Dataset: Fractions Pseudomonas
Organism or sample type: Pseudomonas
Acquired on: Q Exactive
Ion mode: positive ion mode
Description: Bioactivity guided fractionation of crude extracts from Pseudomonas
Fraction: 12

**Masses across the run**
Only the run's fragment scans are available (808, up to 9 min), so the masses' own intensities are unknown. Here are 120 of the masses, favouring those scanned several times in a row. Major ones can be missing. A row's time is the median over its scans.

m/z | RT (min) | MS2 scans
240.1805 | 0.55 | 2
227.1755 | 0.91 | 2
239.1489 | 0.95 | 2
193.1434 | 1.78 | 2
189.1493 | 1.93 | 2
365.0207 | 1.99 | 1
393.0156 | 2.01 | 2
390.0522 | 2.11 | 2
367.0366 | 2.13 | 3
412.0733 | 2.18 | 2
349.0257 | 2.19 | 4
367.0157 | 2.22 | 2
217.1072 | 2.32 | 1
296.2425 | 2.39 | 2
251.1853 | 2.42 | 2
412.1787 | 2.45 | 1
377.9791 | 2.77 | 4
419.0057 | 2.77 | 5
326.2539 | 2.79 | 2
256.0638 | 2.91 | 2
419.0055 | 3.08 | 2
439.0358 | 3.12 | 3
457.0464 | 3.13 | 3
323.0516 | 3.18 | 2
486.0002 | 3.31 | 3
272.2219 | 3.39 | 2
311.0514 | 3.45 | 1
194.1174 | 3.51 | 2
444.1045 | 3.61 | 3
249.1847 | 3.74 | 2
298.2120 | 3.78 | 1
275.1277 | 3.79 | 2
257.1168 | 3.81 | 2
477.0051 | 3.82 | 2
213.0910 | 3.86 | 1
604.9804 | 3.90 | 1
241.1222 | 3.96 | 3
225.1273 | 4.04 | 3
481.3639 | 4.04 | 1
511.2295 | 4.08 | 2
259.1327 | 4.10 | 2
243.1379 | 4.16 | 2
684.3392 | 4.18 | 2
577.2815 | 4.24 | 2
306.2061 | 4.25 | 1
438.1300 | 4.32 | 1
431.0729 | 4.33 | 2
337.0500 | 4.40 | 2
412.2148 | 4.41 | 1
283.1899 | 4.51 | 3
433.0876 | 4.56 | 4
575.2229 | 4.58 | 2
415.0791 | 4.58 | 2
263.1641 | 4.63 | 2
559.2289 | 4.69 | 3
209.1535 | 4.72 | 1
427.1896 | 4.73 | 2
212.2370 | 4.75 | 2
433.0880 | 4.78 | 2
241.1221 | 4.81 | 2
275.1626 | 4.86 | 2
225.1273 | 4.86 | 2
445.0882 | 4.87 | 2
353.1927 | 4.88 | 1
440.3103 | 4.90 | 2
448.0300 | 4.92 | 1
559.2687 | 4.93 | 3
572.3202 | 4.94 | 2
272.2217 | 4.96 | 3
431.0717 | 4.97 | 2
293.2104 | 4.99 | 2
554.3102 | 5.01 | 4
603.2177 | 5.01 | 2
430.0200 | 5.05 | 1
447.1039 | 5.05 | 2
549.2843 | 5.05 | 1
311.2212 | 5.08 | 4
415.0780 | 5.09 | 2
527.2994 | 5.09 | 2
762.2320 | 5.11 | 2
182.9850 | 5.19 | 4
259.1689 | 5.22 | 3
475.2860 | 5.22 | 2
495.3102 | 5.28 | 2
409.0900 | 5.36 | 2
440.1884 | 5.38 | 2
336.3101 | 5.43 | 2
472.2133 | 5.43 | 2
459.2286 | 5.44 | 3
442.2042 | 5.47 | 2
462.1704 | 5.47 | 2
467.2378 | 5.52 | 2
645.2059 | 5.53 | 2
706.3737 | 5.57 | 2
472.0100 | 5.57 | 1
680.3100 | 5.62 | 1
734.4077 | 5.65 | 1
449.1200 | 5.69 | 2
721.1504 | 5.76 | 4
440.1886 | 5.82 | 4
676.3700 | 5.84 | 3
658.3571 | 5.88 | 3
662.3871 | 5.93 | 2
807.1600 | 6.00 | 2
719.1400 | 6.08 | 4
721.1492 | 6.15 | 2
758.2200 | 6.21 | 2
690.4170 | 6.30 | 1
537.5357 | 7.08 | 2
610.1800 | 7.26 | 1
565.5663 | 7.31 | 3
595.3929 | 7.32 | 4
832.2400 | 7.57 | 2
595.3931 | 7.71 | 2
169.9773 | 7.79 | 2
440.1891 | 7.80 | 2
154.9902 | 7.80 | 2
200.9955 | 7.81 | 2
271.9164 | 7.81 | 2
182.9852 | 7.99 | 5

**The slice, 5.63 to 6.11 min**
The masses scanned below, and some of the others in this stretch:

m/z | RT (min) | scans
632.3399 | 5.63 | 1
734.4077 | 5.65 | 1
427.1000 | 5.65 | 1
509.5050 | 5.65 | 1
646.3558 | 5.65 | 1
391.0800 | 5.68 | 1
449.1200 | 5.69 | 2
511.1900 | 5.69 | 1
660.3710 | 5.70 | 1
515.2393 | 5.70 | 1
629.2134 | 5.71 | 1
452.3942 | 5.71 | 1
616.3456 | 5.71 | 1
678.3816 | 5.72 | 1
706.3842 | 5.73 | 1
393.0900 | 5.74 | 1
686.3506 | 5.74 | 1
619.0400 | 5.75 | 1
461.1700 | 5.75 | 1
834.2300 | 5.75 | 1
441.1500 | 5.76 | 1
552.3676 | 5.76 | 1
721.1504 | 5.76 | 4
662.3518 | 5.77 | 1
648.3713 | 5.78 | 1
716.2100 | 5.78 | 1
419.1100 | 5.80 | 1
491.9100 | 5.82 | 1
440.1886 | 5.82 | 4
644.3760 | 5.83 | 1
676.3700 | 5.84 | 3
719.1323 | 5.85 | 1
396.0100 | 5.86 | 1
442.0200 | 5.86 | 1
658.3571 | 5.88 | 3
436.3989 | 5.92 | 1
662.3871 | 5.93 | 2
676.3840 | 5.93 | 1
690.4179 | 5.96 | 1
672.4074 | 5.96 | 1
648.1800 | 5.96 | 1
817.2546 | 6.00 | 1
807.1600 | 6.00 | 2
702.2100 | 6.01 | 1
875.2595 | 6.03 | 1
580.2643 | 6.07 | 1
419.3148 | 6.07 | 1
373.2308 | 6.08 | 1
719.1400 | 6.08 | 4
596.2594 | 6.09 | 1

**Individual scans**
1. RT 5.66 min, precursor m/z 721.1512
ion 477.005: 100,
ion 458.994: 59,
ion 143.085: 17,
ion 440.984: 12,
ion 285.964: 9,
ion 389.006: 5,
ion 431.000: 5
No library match. Formula candidates: C32H34O17P+ 0.62; C34H29N2O16+ 0.09. Top candidate: [M+H]+ of C32H33O17P. By mass alone: 143.085 C11H11+.

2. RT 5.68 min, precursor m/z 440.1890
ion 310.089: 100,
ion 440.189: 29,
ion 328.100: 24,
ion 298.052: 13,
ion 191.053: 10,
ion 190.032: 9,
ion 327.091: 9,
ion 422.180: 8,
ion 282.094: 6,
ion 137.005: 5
Best ion formula, uncertain: C25H30NO4S+. Confidence 0.65.

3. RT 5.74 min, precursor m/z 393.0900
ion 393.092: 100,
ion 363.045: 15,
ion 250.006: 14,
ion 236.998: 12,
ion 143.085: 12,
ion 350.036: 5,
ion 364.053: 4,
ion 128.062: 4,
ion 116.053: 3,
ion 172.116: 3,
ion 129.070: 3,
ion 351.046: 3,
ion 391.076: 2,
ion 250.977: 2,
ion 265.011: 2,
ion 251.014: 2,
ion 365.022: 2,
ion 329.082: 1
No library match. No formula scored well. By mass alone: 143.085 C11H11+, 129.070 C10H9+.

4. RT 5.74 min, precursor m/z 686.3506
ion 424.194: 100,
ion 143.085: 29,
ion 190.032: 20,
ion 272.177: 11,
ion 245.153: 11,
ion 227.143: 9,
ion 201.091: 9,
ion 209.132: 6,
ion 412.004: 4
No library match. Formula candidates: C35H53NNaO11+ 0.14. By mass alone: 143.085 C11H11+.

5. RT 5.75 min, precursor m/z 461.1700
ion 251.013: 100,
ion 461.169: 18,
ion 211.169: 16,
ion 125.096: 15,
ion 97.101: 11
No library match. Formula candidates: C26H25N2O6+ 0.30. By mass alone: 125.096 C8H13O+, 97.101 C7H13+.

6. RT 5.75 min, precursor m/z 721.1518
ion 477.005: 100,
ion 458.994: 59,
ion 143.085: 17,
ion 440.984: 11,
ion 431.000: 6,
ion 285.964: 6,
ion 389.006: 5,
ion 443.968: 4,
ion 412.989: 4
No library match. Formula candidates: C22H33N4O23+ 0.17. By mass alone: 143.085 C11H11+.

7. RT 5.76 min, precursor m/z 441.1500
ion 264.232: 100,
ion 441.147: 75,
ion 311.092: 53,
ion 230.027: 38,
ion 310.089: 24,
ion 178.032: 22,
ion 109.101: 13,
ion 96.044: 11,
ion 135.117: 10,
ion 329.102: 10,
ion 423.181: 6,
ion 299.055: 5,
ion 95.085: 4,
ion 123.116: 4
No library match. No formula scored well. By mass alone: 135.117 C10H15+, 109.101 C8H13+, 96.044 C5H6NO+.

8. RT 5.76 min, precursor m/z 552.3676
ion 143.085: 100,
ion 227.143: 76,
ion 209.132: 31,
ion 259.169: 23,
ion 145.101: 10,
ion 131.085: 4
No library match. Formula candidates: C34H50NO5+ 0.79; C27H55NO8P+ 0.16. By mass alone: 145.101 C11H13+, 143.085 C11H11+.

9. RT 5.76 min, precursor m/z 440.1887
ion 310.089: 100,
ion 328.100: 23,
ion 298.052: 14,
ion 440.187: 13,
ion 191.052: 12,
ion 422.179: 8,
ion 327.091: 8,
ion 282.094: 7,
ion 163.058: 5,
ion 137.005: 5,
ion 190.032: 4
Best ion formula, uncertain: C25H30NO4S+. Confidence 0.65.

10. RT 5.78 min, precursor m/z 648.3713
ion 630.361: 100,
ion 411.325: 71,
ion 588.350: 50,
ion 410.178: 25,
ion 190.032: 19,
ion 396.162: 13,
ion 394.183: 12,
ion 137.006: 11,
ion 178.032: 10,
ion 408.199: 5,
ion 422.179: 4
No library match. No formula scored well. Neutral losses: H2O to 630.361, C2H4O2 to 588.350.

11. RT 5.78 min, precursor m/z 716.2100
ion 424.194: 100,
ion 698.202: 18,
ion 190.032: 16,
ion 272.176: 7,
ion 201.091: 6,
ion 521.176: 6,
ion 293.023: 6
Formula C31H36F3N3O11S ([M+H]+), rings plus double bonds: 14. No structure assigned.

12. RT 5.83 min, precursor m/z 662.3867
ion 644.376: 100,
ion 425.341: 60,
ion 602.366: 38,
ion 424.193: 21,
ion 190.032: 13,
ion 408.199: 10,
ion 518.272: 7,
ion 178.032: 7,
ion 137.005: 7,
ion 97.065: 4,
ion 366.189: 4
Best ion formula, uncertain: C40H56NO5S+. Confidence 0.75.

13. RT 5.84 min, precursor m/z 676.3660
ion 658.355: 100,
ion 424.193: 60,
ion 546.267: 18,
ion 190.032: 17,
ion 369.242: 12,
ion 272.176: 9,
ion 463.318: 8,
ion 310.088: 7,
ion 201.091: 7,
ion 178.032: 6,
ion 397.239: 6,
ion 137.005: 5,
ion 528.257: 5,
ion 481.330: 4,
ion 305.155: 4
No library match. No formula scored well. Neutral losses: H2O to 658.355.

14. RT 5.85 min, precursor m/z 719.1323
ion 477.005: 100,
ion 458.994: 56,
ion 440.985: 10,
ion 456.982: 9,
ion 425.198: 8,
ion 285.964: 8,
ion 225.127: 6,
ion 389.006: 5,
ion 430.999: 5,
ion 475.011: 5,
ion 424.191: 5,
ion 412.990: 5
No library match. Formula candidates: C29H27N4O18+ 0.17.

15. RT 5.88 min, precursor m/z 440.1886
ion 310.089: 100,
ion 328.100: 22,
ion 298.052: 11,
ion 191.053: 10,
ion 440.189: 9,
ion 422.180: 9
Best ion formula, uncertain: C25H30NO4S+. Confidence 0.65.

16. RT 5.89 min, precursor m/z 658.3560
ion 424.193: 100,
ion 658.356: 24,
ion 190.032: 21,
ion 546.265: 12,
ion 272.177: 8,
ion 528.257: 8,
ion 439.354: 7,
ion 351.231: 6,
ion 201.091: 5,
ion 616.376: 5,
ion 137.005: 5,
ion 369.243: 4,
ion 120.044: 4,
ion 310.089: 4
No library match. Formula candidates: C34H53NNaO10+ 0.16.

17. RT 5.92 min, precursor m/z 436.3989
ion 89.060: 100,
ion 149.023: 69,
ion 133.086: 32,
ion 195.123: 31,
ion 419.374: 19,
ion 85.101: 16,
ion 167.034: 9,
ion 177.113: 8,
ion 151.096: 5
Likely 2-[2-[2-(2-hexadecoxyethoxy)ethoxy]ethoxy]ethanol, CCCCCCCCCCCCCCCCOCCOCCOCCOCCO or a close isomer (C24H50O5, [M+NH4]+). Confidence 0.70. Class: Organooxygen compounds.

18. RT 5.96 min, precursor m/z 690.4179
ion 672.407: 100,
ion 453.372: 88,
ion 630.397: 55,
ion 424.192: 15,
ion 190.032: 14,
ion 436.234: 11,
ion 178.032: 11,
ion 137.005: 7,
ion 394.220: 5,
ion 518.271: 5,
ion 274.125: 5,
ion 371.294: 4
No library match. Formula candidates: C36H61NNaO10+ 0.44. Neutral losses: H2O to 672.407, C2H4O2 to 630.397.

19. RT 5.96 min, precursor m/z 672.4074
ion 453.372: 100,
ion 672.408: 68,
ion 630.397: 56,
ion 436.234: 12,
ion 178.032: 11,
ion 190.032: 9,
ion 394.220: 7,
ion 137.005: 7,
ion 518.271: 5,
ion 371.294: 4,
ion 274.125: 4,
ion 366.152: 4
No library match. Formula candidates: C36H59NNaO9+ 0.36. Neutral losses: C2H2O to 630.397.

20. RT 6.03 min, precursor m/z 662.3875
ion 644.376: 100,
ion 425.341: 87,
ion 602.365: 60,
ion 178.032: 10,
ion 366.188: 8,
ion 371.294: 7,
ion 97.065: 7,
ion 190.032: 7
Best ion formula, uncertain: C40H56NO5S+. Confidence 0.75.

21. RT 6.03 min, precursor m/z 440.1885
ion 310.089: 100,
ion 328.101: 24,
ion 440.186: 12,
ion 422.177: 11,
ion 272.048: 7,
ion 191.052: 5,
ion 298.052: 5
Best ion formula, uncertain: C25H30NO4S+. Confidence 0.65.

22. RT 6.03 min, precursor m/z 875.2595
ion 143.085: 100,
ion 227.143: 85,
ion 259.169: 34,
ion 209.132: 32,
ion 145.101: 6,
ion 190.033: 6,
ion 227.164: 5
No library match. No formula scored well. By mass alone: 145.101 C11H13+, 143.085 C11H11+.

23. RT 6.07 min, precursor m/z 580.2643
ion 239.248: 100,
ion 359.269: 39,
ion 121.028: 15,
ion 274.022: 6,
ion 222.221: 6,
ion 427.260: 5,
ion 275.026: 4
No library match. Formula candidates: C31H38N3O8+ 0.09.

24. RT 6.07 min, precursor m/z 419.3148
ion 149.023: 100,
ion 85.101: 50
Tentatively Diisononyl phthalate, CC(C)CCCCCCOC(=O)c1ccccc1C(=O)OCCCCCCC(C)C or a related isomer (C26H42O4, [M+H]+). Confidence 0.61. Class: Benzene and substituted derivatives.

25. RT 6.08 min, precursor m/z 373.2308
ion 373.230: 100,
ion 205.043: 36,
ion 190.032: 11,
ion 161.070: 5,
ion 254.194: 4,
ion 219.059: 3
C22H33N2OS+ fits the precursor's mass; [M+H]+ of C22H32N2OS. Structure not assigned.

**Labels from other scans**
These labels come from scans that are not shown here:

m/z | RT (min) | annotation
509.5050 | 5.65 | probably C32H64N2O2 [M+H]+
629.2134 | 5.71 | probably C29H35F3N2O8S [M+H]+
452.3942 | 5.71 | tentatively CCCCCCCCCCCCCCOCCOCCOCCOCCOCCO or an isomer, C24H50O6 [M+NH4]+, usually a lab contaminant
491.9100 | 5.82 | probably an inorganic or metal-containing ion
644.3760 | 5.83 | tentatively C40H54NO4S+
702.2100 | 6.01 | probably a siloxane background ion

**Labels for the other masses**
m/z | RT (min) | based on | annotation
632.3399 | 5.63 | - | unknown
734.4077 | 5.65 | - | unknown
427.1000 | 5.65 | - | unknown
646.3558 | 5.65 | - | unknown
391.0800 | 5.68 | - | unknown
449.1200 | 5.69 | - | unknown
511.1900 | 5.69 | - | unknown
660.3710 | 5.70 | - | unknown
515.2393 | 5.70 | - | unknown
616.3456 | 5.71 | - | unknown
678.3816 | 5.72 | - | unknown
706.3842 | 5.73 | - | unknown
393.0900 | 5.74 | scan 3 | unknown
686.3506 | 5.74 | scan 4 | unknown
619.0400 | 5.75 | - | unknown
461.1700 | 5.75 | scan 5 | unknown
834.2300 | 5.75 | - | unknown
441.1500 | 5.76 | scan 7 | unknown
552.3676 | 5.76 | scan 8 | unknown
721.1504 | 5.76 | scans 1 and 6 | unknown
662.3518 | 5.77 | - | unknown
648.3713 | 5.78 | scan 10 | unknown
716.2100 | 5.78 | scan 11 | probably C31H36F3N3O11S [M+H]+
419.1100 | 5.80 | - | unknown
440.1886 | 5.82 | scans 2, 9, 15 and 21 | tentatively C25H30NO4S+
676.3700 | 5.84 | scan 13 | unknown
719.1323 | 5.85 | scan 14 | unknown
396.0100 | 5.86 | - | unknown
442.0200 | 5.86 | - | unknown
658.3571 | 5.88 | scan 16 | unknown
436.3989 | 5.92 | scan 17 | likely 2-[2-[2-(2-hexadecoxyethoxy)ethoxy]ethoxy]ethanol or an isomer, C24H50O5 [M+NH4]+, usually a lab contaminant
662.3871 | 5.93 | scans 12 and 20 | tentatively C40H56NO5S+
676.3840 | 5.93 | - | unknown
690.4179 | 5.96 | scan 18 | unknown
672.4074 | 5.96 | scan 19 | unknown
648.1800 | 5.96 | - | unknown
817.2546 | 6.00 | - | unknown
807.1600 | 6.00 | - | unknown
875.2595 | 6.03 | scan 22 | unknown
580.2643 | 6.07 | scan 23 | unknown
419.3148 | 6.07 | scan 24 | tentatively Diisononyl phthalate or an isomer, C26H42O4 [M+H]+, usually a lab contaminant
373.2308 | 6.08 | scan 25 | probably C22H32N2OS [M+H]+
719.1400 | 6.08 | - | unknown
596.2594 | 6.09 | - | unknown